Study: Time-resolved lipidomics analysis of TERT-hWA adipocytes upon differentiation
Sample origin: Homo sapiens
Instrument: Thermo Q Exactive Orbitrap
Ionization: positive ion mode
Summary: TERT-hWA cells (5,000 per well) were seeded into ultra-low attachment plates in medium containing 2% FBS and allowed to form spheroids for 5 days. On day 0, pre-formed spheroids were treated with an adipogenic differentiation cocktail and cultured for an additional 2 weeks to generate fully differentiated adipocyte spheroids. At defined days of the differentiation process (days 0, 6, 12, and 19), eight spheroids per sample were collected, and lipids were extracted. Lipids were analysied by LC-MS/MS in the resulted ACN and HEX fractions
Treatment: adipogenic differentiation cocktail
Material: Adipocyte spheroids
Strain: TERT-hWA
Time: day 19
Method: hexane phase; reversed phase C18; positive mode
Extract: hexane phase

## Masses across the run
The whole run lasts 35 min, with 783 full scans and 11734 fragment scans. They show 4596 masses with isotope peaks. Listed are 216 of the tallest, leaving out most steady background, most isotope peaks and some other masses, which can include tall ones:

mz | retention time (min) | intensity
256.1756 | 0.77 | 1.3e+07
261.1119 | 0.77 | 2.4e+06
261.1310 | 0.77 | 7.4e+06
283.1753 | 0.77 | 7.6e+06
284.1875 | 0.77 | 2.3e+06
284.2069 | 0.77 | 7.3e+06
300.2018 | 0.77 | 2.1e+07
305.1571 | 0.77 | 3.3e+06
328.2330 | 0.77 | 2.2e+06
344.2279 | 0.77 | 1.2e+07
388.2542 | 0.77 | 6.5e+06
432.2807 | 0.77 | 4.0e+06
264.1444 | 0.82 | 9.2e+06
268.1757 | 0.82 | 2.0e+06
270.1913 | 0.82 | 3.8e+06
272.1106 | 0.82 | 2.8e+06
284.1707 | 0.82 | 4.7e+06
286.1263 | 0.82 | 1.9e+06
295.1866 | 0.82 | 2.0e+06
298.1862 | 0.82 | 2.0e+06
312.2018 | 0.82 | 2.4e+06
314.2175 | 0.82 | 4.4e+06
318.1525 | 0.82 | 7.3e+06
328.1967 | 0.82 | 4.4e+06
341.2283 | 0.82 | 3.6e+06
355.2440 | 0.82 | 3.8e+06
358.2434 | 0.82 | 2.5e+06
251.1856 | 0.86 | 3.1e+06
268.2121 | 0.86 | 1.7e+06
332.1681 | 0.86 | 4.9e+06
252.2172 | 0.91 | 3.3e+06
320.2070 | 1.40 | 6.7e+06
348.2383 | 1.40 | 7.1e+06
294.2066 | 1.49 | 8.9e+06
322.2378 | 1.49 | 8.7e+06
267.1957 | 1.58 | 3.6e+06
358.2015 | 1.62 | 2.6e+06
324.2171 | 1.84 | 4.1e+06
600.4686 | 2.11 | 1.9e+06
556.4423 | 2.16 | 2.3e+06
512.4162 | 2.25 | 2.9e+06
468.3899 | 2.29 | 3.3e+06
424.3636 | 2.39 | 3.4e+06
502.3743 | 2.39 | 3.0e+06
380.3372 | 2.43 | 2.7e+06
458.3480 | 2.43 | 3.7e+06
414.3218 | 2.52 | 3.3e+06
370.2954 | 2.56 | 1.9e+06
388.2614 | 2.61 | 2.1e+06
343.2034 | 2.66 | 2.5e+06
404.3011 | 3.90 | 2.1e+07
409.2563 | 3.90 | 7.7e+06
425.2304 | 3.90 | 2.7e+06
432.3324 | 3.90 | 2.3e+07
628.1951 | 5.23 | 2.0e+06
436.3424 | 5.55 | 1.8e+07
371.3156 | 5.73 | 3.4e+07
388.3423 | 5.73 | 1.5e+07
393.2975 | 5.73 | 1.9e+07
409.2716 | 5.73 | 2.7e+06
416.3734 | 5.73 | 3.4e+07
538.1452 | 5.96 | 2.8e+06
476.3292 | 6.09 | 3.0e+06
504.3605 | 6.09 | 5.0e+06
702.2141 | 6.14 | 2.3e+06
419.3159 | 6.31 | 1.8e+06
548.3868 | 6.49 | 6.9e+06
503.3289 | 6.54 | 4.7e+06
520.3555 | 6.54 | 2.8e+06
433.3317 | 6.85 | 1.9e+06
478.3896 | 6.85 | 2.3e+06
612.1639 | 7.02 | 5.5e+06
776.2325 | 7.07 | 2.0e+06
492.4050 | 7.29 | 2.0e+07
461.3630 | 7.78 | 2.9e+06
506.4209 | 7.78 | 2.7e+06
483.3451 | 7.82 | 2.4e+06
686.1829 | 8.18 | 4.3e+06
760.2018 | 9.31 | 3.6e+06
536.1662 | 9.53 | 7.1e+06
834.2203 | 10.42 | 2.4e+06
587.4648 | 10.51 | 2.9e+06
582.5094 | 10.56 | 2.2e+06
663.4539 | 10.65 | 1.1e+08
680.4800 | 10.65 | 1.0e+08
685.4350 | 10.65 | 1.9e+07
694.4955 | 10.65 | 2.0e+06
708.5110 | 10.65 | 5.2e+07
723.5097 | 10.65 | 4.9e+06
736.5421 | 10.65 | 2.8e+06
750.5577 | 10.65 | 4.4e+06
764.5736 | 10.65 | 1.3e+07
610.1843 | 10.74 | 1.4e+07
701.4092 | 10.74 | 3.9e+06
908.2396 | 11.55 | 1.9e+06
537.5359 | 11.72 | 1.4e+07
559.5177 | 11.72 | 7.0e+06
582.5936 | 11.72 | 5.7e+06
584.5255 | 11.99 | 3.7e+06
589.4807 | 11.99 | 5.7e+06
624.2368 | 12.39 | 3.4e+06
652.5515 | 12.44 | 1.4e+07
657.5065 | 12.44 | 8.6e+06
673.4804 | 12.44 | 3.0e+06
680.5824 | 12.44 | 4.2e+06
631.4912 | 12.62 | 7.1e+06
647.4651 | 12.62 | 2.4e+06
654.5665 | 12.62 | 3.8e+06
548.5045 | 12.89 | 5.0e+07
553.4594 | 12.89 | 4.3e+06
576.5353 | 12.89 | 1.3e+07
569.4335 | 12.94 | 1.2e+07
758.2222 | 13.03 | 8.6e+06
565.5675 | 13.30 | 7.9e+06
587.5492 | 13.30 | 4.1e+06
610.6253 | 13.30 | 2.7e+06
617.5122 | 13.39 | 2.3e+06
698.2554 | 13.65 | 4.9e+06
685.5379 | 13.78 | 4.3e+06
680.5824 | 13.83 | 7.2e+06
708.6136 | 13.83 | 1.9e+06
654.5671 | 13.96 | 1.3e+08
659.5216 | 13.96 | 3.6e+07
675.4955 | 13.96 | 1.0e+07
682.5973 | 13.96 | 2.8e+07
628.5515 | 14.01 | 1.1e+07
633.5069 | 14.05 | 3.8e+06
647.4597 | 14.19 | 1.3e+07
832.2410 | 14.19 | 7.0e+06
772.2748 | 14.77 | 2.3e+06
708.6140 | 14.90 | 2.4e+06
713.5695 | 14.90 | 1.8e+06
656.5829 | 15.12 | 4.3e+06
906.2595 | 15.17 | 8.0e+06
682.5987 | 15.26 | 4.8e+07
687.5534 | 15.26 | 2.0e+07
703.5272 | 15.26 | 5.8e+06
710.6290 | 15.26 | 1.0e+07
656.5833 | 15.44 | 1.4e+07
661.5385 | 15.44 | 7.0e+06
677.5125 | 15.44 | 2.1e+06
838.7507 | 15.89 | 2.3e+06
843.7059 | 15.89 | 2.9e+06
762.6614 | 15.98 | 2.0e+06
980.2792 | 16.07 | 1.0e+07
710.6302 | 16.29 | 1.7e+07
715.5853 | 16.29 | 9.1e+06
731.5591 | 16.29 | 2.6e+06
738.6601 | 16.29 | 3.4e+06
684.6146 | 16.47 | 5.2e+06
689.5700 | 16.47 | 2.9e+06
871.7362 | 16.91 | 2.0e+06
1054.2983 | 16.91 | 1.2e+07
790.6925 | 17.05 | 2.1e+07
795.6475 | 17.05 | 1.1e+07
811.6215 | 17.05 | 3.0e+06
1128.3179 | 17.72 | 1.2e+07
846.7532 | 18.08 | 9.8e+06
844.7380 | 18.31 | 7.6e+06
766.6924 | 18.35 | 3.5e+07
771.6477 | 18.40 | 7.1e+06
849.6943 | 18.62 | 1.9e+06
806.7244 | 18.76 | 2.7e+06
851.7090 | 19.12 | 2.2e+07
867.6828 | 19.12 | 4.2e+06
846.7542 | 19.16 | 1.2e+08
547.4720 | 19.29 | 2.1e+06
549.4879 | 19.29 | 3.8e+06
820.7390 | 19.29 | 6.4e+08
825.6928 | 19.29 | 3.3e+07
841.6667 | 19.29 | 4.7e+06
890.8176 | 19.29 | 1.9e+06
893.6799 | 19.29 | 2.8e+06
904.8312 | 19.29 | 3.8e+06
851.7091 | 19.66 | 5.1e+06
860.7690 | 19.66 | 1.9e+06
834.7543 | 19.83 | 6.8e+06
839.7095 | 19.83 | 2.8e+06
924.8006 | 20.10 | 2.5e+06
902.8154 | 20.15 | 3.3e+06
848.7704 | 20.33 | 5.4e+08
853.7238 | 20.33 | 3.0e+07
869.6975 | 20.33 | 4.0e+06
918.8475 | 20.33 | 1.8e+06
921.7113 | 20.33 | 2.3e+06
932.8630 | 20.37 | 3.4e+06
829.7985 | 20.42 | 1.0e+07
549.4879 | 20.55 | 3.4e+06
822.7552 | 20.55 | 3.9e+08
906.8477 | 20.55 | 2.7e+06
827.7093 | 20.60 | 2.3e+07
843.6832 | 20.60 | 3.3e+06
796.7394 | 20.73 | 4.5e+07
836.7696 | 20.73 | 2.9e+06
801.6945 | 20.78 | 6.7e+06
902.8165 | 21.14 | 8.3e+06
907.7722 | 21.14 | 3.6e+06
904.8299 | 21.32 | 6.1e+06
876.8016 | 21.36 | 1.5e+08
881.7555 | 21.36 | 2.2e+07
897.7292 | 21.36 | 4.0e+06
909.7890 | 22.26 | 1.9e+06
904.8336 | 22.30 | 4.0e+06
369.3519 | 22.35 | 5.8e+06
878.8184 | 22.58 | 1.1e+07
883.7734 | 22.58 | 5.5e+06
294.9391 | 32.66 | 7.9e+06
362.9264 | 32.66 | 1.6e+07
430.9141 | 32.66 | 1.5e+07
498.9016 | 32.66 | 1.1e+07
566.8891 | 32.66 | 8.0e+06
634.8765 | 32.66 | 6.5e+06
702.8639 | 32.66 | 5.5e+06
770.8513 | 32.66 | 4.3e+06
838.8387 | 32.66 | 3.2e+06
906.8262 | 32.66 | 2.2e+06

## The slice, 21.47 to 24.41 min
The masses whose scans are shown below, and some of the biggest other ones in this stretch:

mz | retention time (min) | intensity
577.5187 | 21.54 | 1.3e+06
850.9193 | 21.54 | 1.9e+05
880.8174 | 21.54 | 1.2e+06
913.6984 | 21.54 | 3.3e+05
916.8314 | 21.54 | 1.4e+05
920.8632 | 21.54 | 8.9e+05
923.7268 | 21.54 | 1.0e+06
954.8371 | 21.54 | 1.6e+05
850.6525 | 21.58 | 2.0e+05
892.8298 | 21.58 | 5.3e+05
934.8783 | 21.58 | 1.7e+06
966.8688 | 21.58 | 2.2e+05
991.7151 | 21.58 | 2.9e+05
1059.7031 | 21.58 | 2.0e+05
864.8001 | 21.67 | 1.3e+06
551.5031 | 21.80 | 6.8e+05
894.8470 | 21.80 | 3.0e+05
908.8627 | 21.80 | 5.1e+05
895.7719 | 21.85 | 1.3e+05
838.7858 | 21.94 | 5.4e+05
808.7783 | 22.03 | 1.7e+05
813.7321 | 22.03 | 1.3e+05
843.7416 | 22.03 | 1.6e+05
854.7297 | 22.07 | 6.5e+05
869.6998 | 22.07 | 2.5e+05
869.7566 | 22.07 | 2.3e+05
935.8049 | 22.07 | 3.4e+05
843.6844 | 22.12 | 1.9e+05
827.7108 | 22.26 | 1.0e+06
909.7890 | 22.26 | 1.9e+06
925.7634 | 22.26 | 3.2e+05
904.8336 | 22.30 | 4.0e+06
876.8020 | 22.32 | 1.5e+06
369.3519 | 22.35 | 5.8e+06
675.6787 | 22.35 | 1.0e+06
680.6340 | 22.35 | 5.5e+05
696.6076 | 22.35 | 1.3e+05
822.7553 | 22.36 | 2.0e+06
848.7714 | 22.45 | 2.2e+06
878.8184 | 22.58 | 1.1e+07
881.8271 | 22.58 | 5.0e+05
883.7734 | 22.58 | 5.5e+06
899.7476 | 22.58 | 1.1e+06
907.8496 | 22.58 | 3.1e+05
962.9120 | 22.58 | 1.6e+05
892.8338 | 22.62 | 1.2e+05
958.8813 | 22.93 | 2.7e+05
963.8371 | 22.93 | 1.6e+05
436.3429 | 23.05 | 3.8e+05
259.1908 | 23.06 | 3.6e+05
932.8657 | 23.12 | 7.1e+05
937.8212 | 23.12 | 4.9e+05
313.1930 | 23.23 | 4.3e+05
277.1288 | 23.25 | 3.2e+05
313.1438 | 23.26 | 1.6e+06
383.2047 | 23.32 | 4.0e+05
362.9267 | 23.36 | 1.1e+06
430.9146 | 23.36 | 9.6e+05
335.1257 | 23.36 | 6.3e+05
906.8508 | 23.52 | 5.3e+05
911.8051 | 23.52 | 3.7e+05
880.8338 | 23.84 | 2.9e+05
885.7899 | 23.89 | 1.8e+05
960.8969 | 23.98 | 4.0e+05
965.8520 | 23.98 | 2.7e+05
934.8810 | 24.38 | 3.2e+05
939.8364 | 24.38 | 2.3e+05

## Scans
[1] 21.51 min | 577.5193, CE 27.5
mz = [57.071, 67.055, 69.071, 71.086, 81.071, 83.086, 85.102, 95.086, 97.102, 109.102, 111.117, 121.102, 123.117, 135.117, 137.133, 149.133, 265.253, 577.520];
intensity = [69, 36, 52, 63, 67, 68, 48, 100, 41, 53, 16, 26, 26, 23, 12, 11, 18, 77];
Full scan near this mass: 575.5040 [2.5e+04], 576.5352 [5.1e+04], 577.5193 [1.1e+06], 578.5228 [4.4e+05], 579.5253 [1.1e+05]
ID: The ion is C37H69O4+. Likely class: Glycerolipids.
Assigned peaks:
577.520 = precursor
265.253 = C18H33O+
149.133 = C11H17+
137.133 = C10H17+
135.117 = C10H15+
123.117 = C9H15+
121.102 = C9H13+
111.117 = C8H15+
109.102 = C8H13+
97.102 = C7H13+
95.086 = C7H11+
85.102 = C6H13+
83.086 = C6H11+
81.071 = C6H9+
71.086 = C5H11+
69.071 = C5H9+
67.055 = C5H7+
57.071 = C4H9+

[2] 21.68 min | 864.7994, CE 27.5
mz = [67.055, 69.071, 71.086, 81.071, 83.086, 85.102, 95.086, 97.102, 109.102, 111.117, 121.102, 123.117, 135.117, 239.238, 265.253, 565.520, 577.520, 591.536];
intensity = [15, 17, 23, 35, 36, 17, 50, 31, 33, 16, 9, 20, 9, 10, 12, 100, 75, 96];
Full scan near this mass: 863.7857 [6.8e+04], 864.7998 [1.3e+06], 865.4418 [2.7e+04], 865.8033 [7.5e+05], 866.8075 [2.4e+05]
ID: Lipid: TG 51:1 (C54H102O6, [M+NH4]+). Only the total of carbons and double bonds is known.
Assigned peaks:
591.536 = C38H71O4+
577.520 = C37H69O4+
565.520 = C36H69O4+
265.253 = C18H33O+
239.238 = C16H31O+
135.117 = C10H15+
123.117 = C9H15+
121.102 = C9H13+
111.117 = C8H15+
109.102 = C8H13+
97.102 = C7H13+
95.086 = C7H11+
85.102 = C6H13+
83.086 = C6H11+
81.071 = C6H9+
71.086 = C5H11+
69.071 = C5H9+
67.055 = C5H7+

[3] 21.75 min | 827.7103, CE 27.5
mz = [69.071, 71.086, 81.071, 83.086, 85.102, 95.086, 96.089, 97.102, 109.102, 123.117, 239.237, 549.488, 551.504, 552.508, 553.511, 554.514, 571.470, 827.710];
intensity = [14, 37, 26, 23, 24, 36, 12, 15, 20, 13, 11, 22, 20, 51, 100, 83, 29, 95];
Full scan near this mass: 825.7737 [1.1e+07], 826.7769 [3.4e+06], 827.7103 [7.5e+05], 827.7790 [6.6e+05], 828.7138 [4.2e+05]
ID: The ion is C51H96NaO6+. Likely class: Glycerolipids.
Assigned peaks:
827.710 = precursor
571.470 = C35H64NaO4+
239.237 = C16H31O+
123.117 = C9H15+
109.102 = C8H13+
97.102 = C7H13+
95.086 = C7H11+
85.102 = C6H13+
83.086 = C6H11+
81.071 = C6H9+
71.086 = C5H11+
69.071 = C5H9+

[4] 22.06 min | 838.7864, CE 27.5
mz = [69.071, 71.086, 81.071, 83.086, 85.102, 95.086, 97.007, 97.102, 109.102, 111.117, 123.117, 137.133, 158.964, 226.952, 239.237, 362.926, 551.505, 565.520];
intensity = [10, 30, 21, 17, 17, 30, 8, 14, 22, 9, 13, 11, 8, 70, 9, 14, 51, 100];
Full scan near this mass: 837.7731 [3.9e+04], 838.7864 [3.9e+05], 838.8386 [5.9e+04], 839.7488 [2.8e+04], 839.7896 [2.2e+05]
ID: triacylglycerol; TG 49:0; C52H100O6; [M+NH4]+.
Assigned peaks:
565.520 = C36H69O4+
551.505 = C35H67O4+
239.237 = C16H31O+
137.133 = C10H17+
123.117 = C9H15+
111.117 = C8H15+
109.102 = C8H13+
97.102 = C7H13+
95.086 = C7H11+
85.102 = C6H13+
83.086 = C6H11+
81.071 = C6H9+
71.086 = C5H11+
69.071 = C5H9+

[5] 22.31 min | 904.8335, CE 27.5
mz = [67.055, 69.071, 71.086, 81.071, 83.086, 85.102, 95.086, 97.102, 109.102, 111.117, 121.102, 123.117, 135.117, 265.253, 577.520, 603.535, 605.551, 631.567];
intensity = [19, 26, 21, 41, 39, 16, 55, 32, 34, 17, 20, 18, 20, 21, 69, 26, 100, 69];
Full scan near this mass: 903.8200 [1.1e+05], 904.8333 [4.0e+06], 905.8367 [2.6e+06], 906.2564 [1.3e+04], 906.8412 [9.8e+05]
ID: Lipid: TG 54:2 (C57H106O6, [M+NH4]+).
Assigned peaks:
631.567 = C41H75O4+
605.551 = C39H73O4+
603.535 = C39H71O4+
577.520 = C37H69O4+
265.253 = C18H33O+
135.117 = C10H15+
123.117 = C9H15+
121.102 = C9H13+
111.117 = C8H15+
109.102 = C8H13+
97.102 = C7H13+
95.086 = C7H11+
85.102 = C6H13+
83.086 = C6H11+
81.071 = C6H9+
71.086 = C5H11+
69.071 = C5H9+
67.055 = C5H7+

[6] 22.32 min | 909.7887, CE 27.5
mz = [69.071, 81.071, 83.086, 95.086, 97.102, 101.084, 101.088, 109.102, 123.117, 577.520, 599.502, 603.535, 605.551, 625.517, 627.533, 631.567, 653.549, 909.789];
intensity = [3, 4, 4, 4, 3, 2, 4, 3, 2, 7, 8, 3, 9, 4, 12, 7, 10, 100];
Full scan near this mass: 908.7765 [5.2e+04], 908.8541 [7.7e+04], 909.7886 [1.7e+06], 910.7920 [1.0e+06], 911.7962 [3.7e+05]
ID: Appears at about the same time as scan 5, and the two masses fit one molecule, C57H106O6, as [M+NH4]+ there and [M+Na]+ here. That would make the ion C57H106NaO6+.
Assigned peaks:
909.789 = precursor
653.549 = C41H74NaO4+
627.533 = C39H72NaO4+
625.517 = C39H70NaO4+
599.502 = C37H68NaO4+
123.117 = C9H15+
109.102 = C8H13+
97.102 = C7H13+
95.086 = C7H11+
83.086 = C6H11+
81.071 = C6H9+
69.071 = C5H9+

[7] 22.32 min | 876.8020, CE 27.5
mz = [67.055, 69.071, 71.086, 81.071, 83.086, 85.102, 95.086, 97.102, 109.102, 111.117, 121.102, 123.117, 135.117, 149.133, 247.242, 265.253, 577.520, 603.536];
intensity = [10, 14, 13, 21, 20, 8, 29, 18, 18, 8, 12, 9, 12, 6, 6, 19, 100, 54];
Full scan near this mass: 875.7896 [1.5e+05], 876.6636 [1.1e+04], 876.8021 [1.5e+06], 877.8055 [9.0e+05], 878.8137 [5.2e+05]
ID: Level 3: TG 52:2 | C55H102O6 | [M+NH4]+. Only the total of carbons and double bonds is known.
Assigned peaks:
603.536 = C39H71O4+
577.520 = C37H69O4+
265.253 = C18H33O+
247.242 = C18H31+
149.133 = C11H17+
135.117 = C10H15+
123.117 = C9H15+
121.102 = C9H13+
111.117 = C8H15+
109.102 = C8H13+
97.102 = C7H13+
95.086 = C7H11+
85.102 = C6H13+
83.086 = C6H11+
81.071 = C6H9+
71.086 = C5H11+
69.071 = C5H9+
67.055 = C5H7+

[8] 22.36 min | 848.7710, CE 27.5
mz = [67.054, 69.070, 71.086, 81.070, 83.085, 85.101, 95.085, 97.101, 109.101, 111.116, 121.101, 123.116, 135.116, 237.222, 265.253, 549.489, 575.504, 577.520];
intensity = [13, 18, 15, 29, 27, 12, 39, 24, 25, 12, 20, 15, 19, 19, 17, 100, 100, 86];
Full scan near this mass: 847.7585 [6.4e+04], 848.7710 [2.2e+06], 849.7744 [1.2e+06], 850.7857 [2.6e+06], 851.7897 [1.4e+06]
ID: Level 3: TG 50:2 | C53H98O6 | [M+NH4]+.
Assigned peaks:
577.520 = C37H69O4+
575.504 = C37H67O4+
549.489 = C35H65O4+
265.253 = C18H33O+
237.222 = C16H29O+
111.116 = C8H15+
109.101 = C8H13+
97.101 = C7H13+
95.085 = C7H11+
85.101 = C6H13+
83.085 = C6H11+
81.070 = C6H9+
71.086 = C5H11+
69.070 = C5H9+
67.054 = C5H7+

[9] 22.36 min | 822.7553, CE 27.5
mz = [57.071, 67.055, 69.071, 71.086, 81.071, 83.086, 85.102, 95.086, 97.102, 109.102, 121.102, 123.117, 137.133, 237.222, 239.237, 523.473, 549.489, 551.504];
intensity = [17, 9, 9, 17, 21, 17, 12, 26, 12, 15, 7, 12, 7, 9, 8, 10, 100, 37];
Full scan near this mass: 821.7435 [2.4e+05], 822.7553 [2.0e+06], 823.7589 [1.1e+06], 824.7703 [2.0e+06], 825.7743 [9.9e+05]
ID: Lipid: TG 48:1 (C51H96O6, [M+NH4]+).
Assigned peaks:
551.504 = C35H67O4+
549.489 = C35H65O4+
523.473 = C33H63O4+
239.237 = C16H31O+
237.222 = C16H29O+
137.133 = C10H17+
123.117 = C9H15+
121.102 = C9H13+
109.102 = C8H13+
97.102 = C7H13+
95.086 = C7H11+
85.102 = C6H13+
83.086 = C6H11+
81.071 = C6H9+
71.086 = C5H11+
69.071 = C5H9+
67.055 = C5H7+
57.071 = C4H9+

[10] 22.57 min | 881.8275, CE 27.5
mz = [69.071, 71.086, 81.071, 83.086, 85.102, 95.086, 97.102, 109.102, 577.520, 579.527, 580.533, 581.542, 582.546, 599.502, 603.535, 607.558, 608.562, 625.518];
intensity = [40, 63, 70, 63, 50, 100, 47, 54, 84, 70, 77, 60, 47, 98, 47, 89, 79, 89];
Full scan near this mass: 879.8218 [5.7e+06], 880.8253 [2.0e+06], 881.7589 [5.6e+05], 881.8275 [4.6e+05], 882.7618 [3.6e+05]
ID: The ion is C54H109N2O6+. This ion alone may not settle the call.
Assigned peaks:
608.562 = C38H74NO4+
603.535 = C34H71N2O6+
599.502 = C34H67N2O6+
582.546 = C36H72NO4+
580.533 = C36H70NO4+
109.102 = C8H13+
97.102 = C7H13+
95.086 = C7H11+
85.102 = C6H13+
83.086 = C6H11+
81.071 = C6H9+
71.086 = C5H11+
69.071 = C5H9+

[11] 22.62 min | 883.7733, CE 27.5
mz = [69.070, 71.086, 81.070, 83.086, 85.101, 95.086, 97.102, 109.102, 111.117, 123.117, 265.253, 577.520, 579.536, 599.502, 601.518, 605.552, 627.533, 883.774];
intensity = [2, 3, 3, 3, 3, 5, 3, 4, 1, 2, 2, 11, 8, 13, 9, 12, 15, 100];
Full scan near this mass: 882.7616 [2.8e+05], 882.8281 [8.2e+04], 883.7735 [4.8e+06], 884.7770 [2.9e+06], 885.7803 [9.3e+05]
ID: Ion C55H104NaO6+, likely [M+Na]+ of C55H104O6; structure open. Likely class: Glycerolipids.
Assigned peaks:
883.774 = precursor
627.533 = C39H72NaO4+
601.518 = C37H70NaO4+
599.502 = C37H68NaO4+
265.253 = C18H33O+
123.117 = C9H15+
111.117 = C8H15+
109.102 = C8H13+
97.102 = C7H13+
95.086 = C7H11+
85.101 = C6H13+
83.086 = C6H11+
81.070 = C6H9+
71.086 = C5H11+
69.070 = C5H9+

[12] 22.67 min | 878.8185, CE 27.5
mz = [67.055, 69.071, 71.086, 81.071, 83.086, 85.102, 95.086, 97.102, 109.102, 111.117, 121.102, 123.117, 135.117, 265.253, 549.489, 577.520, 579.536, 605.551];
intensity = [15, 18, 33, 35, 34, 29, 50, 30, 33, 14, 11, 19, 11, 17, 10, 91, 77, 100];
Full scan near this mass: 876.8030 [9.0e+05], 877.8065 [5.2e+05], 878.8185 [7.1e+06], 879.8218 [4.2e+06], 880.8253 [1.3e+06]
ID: Elutes with scan 11, and the two masses fit one molecule, C55H104O6, as [M+Na]+ there and [M+NH4]+ here. Level 3: TG 52:1 | C55H104O6 | [M+NH4]+.
Assigned peaks:
605.551 = C39H73O4+
579.536 = C37H71O4+
577.520 = C37H69O4+
549.489 = C35H65O4+
265.253 = C18H33O+
135.117 = C10H15+
123.117 = C9H15+
121.102 = C9H13+
111.117 = C8H15+
109.102 = C8H13+
97.102 = C7H13+
95.086 = C7H11+
85.102 = C6H13+
83.086 = C6H11+
81.071 = C6H9+
71.086 = C5H11+
69.071 = C5H9+
67.055 = C5H7+

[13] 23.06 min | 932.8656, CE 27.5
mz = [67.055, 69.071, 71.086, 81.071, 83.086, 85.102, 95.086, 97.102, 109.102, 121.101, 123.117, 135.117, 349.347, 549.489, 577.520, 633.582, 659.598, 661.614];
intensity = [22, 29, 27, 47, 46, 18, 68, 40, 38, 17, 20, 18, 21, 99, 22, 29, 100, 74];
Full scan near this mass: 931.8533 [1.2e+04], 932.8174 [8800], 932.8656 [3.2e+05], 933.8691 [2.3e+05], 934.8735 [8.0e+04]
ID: triacylglycerol; TG 56:2; C59H110O6; [M+NH4]+.
Assigned peaks:
661.614 = C43H81O4+
659.598 = C43H79O4+
633.582 = C41H77O4+
577.520 = C37H69O4+
549.489 = C35H65O4+
349.347 = C24H45O+
135.117 = C10H15+
123.117 = C9H15+
121.101 = C9H13+
109.102 = C8H13+
97.102 = C7H13+
95.086 = C7H11+
85.102 = C6H13+
83.086 = C6H11+
81.071 = C6H9+
71.086 = C5H11+
69.071 = C5H9+
67.055 = C5H7+

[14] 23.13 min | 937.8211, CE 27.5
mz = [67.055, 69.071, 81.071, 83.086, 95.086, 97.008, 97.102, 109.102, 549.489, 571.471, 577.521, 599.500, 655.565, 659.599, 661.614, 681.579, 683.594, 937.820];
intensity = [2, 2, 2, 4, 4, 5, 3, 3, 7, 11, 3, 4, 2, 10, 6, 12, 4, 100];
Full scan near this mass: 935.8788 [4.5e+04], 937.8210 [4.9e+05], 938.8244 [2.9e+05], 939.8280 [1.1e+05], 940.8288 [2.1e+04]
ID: Elutes with scan 13, and the two masses fit one molecule, C59H110O6, as [M+NH4]+ there and [M+Na]+ here. The ion is then C59H110NaO6+.
Assigned peaks:
937.820 = precursor
681.579 = C43H78NaO4+
655.565 = C41H76NaO4+
571.471 = C35H64NaO4+
109.102 = C8H13+
97.102 = C7H13+
95.086 = C7H11+
83.086 = C6H11+
81.071 = C6H9+
69.071 = C5H9+
67.055 = C5H7+

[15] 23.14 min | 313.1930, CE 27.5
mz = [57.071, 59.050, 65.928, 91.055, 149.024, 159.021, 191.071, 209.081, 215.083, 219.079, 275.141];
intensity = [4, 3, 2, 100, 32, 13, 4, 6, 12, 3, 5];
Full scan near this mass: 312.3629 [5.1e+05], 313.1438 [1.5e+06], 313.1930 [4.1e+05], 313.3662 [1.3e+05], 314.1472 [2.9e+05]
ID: By mass alone: 91.055 C7H7+. Often a marker: 91.055 (benzyl or tropylium); isomers are possible. Ranked ion formulas (unconfirmed): C17H30O3P+, score 0.34. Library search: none. The spectrum may be mixed.

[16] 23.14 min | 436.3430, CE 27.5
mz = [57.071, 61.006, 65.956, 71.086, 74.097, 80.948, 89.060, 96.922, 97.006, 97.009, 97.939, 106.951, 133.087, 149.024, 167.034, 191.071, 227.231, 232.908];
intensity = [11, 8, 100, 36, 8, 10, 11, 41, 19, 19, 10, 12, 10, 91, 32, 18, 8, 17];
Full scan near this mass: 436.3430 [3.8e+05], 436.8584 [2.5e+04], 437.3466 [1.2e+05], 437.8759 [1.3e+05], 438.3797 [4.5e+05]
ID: Tentative composition C26H46NO4+. Likely class: Benzene and substituted derivatives.
Assigned peaks:
191.071 = C11H11O3+
167.034 = C8H7O4+
149.024 = C8H5O3+
71.086 = C5H11+
57.071 = C4H9+

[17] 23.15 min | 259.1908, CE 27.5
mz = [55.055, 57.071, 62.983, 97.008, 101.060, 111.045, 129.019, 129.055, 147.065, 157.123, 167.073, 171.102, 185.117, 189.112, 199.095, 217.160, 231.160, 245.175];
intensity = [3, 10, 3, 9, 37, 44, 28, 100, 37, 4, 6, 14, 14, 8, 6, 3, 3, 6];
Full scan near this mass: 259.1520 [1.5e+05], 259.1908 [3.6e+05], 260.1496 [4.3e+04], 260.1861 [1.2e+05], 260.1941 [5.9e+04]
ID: Ion C14H27O4+, likely [M+H]+ of C14H26O4; structure open. Likely class: Fatty Acyls.
Assigned peaks:
245.175 = C13H25O4+ (CH2 lost)
189.112 = C9H17O4+ (C5H10 lost)
185.117 = C10H17O3+ (C4H10O lost)
171.102 = C9H15O3+ (C5H12O lost)
147.065 = C6H11O4+
129.055 = C6H9O3+
111.045 = C6H7O2+
101.060 = C5H9O2+
57.071 = C4H9+

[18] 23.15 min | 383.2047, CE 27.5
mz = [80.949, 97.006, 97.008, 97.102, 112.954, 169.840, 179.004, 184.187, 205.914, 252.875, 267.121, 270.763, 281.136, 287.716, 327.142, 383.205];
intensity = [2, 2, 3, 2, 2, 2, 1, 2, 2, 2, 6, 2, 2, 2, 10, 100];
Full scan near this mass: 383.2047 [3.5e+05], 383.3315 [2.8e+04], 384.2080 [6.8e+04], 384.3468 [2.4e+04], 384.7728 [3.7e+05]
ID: Likely Tributyl citrate, CCCCOC(=O)CC(O)(CC(=O)OCCCC)C(=O)OCCCC (C18H32O7, [M+Na]+). Likely class: Carboxylic acids and derivatives. This scan alone may not settle the call.
Assigned peaks:
383.205 = precursor
327.142 = C14H24NaO7+ (C4H8 lost)
267.121 = C12H20NaO5+
97.102 = C7H13+
Possible structures for C18H32O7 [M+Na]+ (probability):
81% Tributyl citrate, CCCCOC(=O)CC(O)(CC(=O)OCCCC)C(=O)OCCCC
4% tris(2-methylpropyl) 2-hydroxypropane-1,2,3-tricarboxylate, CC(C)COC(=O)CC(O)(CC(=O)OCC(C)C)C(=O)OCC(C)C
15% none of these

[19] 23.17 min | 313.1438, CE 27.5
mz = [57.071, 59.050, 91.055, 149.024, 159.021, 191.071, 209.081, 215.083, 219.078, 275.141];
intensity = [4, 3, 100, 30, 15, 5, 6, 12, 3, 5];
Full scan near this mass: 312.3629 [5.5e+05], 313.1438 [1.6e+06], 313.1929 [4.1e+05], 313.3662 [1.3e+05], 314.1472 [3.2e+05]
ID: [M+H]+ of C19H20O4; probably Benzyl butyl phthalate, CCCCOC(=O)c1ccccc1C(=O)OCc1ccccc1 or a near isomer. Likely class: Benzene and substituted derivatives.
Assigned peaks:
209.081 = C11H13O4+
191.071 = C11H11O3+
149.024 = C8H5O3+
91.055 = C7H7+
57.071 = C4H9+

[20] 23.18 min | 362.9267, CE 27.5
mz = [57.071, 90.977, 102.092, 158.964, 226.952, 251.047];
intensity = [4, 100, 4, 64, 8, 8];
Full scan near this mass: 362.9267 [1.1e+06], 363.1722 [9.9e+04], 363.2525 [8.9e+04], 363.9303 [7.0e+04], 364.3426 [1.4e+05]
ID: Likely salt cluster ion.

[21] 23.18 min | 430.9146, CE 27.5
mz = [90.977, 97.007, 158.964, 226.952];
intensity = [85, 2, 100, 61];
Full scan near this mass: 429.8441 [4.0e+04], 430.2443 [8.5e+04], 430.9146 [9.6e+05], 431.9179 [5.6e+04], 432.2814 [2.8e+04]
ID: Likely salt cluster ion.

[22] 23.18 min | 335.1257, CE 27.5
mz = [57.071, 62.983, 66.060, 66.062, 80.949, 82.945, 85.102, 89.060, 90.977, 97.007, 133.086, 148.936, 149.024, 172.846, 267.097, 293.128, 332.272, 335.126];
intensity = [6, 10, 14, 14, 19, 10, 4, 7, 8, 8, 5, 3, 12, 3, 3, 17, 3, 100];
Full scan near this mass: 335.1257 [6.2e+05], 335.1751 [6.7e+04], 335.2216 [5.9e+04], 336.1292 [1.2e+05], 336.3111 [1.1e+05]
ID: The ion is C19H20NaO4+. This ion alone may not settle the call.

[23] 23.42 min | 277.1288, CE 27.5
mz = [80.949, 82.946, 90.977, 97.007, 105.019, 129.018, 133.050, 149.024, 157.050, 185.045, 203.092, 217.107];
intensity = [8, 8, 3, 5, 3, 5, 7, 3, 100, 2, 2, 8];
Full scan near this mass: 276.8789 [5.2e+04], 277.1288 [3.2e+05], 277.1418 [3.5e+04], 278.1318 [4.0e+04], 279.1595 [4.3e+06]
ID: Putatively Triethyl citrate (C12H20O7, [M+H]+): CCOC(=O)CC(O)(CC(=O)OCC)C(=O)OCC. Belongs to Carboxylic acids and derivatives.
Assigned peaks:
203.092 = C9H15O5+ (C3H6O2 lost)
157.050 = C7H9O4+
133.050 = C5H9O4+
129.018 = C5H5O4+
105.019 = C3H5O4+

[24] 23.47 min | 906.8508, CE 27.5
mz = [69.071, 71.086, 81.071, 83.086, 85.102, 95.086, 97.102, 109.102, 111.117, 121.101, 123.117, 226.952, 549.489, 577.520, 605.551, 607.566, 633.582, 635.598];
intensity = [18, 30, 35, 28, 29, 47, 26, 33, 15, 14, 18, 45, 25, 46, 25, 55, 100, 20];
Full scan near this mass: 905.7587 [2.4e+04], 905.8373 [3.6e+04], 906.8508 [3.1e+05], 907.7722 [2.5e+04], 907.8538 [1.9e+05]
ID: [M+NH4]+ of TG 54:1, C57H108O6 (rule-based lipid annotation).
Assigned peaks:
635.598 = C41H79O4+
633.582 = C41H77O4+
607.566 = C39H75O4+
605.551 = C39H73O4+
577.520 = C37H69O4+
549.489 = C35H65O4+
123.117 = C9H15+
121.101 = C9H13+
111.117 = C8H15+
109.102 = C8H13+
97.102 = C7H13+
95.086 = C7H11+
85.102 = C6H13+
83.086 = C6H11+
81.071 = C6H9+
71.086 = C5H11+
69.071 = C5H9+

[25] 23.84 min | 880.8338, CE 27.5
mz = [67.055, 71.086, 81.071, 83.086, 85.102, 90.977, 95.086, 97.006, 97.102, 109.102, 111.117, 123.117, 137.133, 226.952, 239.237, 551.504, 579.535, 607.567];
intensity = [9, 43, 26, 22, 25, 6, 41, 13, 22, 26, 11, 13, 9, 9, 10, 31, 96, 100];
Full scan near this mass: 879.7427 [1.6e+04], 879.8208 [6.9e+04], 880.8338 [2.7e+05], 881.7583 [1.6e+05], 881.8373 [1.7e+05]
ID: triacylglycerol; TG 52:0; C55H106O6; [M+NH4]+.
Assigned peaks:
607.567 = C39H75O4+
579.535 = C37H71O4+
551.504 = C35H67O4+
239.237 = C16H31O+
137.133 = C10H17+
123.117 = C9H15+
111.117 = C8H15+
109.102 = C8H13+
97.102 = C7H13+
95.086 = C7H11+
85.102 = C6H13+
83.086 = C6H11+
81.071 = C6H9+
71.086 = C5H11+
67.055 = C5H7+

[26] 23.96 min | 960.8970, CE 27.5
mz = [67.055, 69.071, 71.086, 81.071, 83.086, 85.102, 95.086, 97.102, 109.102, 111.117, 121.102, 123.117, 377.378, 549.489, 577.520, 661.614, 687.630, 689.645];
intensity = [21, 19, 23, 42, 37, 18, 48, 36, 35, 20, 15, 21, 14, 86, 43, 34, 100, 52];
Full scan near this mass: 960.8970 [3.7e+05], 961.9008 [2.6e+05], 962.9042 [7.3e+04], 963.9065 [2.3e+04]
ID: [M+NH4]+ of TG 58:2, C61H114O6 (rule-based lipid annotation). Only the total of carbons and double bonds is known.
Assigned peaks:
689.645 = C45H85O4+
687.630 = C45H83O4+
661.614 = C43H81O4+
577.520 = C37H69O4+
549.489 = C35H65O4+
377.378 = C26H49O+
123.117 = C9H15+
121.102 = C9H13+
111.117 = C8H15+
109.102 = C8H13+
97.102 = C7H13+
95.086 = C7H11+
85.102 = C6H13+
83.086 = C6H11+
81.071 = C6H9+
71.086 = C5H11+
69.071 = C5H9+
67.055 = C5H7+

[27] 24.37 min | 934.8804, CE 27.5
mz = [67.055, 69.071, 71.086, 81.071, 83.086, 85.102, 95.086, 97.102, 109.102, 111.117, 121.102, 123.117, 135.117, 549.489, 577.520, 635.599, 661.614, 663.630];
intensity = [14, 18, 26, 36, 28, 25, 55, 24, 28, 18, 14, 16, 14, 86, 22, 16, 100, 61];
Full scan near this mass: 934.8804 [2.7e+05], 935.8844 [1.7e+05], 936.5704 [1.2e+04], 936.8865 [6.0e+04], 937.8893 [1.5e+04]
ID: Level 3: TG 56:1 | C59H112O6 | [M+NH4]+.
Assigned peaks:
663.630 = C43H83O4+
661.614 = C43H81O4+
635.599 = C41H79O4+
577.520 = C37H69O4+
549.489 = C35H65O4+
135.117 = C10H15+
123.117 = C9H15+
121.102 = C9H13+
111.117 = C8H15+
109.102 = C8H13+
97.102 = C7H13+
95.086 = C7H11+
85.102 = C6H13+
83.086 = C6H11+
81.071 = C6H9+
71.086 = C5H11+
69.071 = C5H9+
67.055 = C5H7+

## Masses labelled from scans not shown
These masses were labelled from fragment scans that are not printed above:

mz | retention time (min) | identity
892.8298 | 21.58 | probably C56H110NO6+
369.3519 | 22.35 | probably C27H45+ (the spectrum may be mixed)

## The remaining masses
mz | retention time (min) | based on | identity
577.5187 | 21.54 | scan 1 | C37H69O4+
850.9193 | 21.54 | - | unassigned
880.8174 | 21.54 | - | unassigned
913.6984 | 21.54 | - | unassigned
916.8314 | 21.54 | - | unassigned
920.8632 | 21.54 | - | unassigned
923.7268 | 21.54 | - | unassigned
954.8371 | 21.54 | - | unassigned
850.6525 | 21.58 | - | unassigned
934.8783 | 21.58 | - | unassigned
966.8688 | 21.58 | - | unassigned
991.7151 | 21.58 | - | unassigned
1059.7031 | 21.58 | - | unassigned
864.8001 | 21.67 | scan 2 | TG 51:1, C54H102O6 [M+NH4]+
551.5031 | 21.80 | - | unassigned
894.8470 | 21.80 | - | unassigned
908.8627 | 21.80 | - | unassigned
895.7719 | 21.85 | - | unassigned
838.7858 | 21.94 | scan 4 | TG 49:0, C52H100O6 [M+NH4]+
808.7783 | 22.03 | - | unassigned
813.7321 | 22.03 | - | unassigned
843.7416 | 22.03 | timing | probably [M+Na]+ of the molecule that gives 838.7858 (TG 49:0)
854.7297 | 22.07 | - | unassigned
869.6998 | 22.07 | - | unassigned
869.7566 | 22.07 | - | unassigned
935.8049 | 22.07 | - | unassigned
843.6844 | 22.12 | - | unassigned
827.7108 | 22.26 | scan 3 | C51H96NaO6+
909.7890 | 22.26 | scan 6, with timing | probably [M+Na]+ of the molecule that gives 904.8336 (TG 54:2)
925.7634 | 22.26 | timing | probably [M+K]+ of the molecule that gives 904.8336 (TG 54:2)
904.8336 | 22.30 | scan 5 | TG 54:2, C57H106O6 [M+NH4]+
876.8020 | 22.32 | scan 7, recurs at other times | TG 52:2, C55H102O6 [M+NH4]+ (perhaps background, or a peak's tail)
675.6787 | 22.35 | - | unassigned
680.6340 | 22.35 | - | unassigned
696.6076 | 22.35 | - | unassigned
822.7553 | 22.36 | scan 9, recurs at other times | TG 48:1, C51H96O6 [M+NH4]+ (perhaps background, or a peak's tail)
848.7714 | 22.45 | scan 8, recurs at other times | TG 50:2, C53H98O6 [M+NH4]+ (perhaps background, or a peak's tail)
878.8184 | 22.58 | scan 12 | TG 52:1, C55H104O6 [M+NH4]+
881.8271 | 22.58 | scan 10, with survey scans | probably an isotope peak of 878.8184, and not the ion that its scan alone suggests
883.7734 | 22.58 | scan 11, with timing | probably [M+Na]+ of the molecule that gives 878.8184 (TG 52:1)
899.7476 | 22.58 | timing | probably [M+K]+ of the molecule that gives 878.8184 (TG 52:1)
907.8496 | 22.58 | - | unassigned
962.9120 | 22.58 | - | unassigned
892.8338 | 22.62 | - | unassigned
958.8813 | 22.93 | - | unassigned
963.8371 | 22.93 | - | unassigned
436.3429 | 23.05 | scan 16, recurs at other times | tentatively C26H46NO4+ (perhaps background, or a peak's tail)
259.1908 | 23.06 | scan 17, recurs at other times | probably C14H26O4 [M+H]+ (perhaps background, or a peak's tail)
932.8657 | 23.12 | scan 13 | TG 56:2, C59H110O6 [M+NH4]+
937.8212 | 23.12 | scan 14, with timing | probably [M+Na]+ of the molecule that gives 932.8657 (TG 56:2)
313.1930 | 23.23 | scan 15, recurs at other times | unassigned (perhaps background, or a peak's tail)
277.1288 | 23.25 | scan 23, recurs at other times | putatively Triethyl citrate, C12H20O7 [M+H]+, usually a lab contaminant (perhaps background, or a peak's tail)
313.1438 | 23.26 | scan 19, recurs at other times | likely Benzyl butyl phthalate or an isomer, C19H20O4 [M+H]+, usually a lab contaminant (perhaps background, or a peak's tail)
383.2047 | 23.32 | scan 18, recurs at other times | likely Tributyl citrate, C18H32O7 [M+Na]+, usually a lab contaminant (perhaps background, or a peak's tail)
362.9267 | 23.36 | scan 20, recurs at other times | probably a salt cluster ion (perhaps background, or a peak's tail)
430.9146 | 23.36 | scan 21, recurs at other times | probably a salt cluster ion (perhaps background, or a peak's tail)
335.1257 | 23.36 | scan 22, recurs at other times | probably C19H20NaO4+ (perhaps background, or a peak's tail)
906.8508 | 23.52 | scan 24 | TG 54:1, C57H108O6 [M+NH4]+
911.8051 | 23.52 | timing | probably [M+Na]+ of the molecule that gives 906.8508 (TG 54:1)
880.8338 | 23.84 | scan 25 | TG 52:0, C55H106O6 [M+NH4]+
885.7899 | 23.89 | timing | probably [M+Na]+ of the molecule that gives 880.8338 (TG 52:0)
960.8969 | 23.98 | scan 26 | TG 58:2, C61H114O6 [M+NH4]+
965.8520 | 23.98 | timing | probably [M+Na]+ of the molecule that gives 960.8969 (TG 58:2)
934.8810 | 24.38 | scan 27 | TG 56:1, C59H112O6 [M+NH4]+
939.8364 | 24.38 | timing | probably [M+Na]+ of the molecule that gives 934.8810 (TG 56:1)

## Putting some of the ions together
- At 21.94 min, 2 masses probably come from one molecule, TG 49:0 (C52H100O6): 838.7858 [M+NH4]+ and 843.7416 [M+Na]+.
- At 22.30 min, 3 masses probably come from one molecule, TG 54:2 (C57H106O6): 904.8336 [M+NH4]+, 909.7890 [M+Na]+ and 925.7634 [M+K]+.
- At 22.58 min, 3 masses probably come from one molecule, TG 52:1 (C55H104O6): 878.8184 [M+NH4]+, 883.7734 [M+Na]+ and 899.7476 [M+K]+.
- At 23.12 min, 2 masses probably come from one molecule, TG 56:2 (C59H110O6): 932.8657 [M+NH4]+ and 937.8212 [M+Na]+.
- At 23.52 min, 2 masses probably come from one molecule, TG 54:1 (C57H108O6): 906.8508 [M+NH4]+ and 911.8051 [M+Na]+.
- At 23.84 min, 2 masses probably come from one molecule, TG 52:0 (C55H106O6): 880.8338 [M+NH4]+ and 885.7899 [M+Na]+.
- At 23.98 min, 2 masses probably come from one molecule, TG 58:2 (C61H114O6): 960.8969 [M+NH4]+ and 965.8520 [M+Na]+.
- At 24.38 min, 2 masses probably come from one molecule, TG 56:1 (C59H112O6): 934.8810 [M+NH4]+ and 939.8364 [M+Na]+.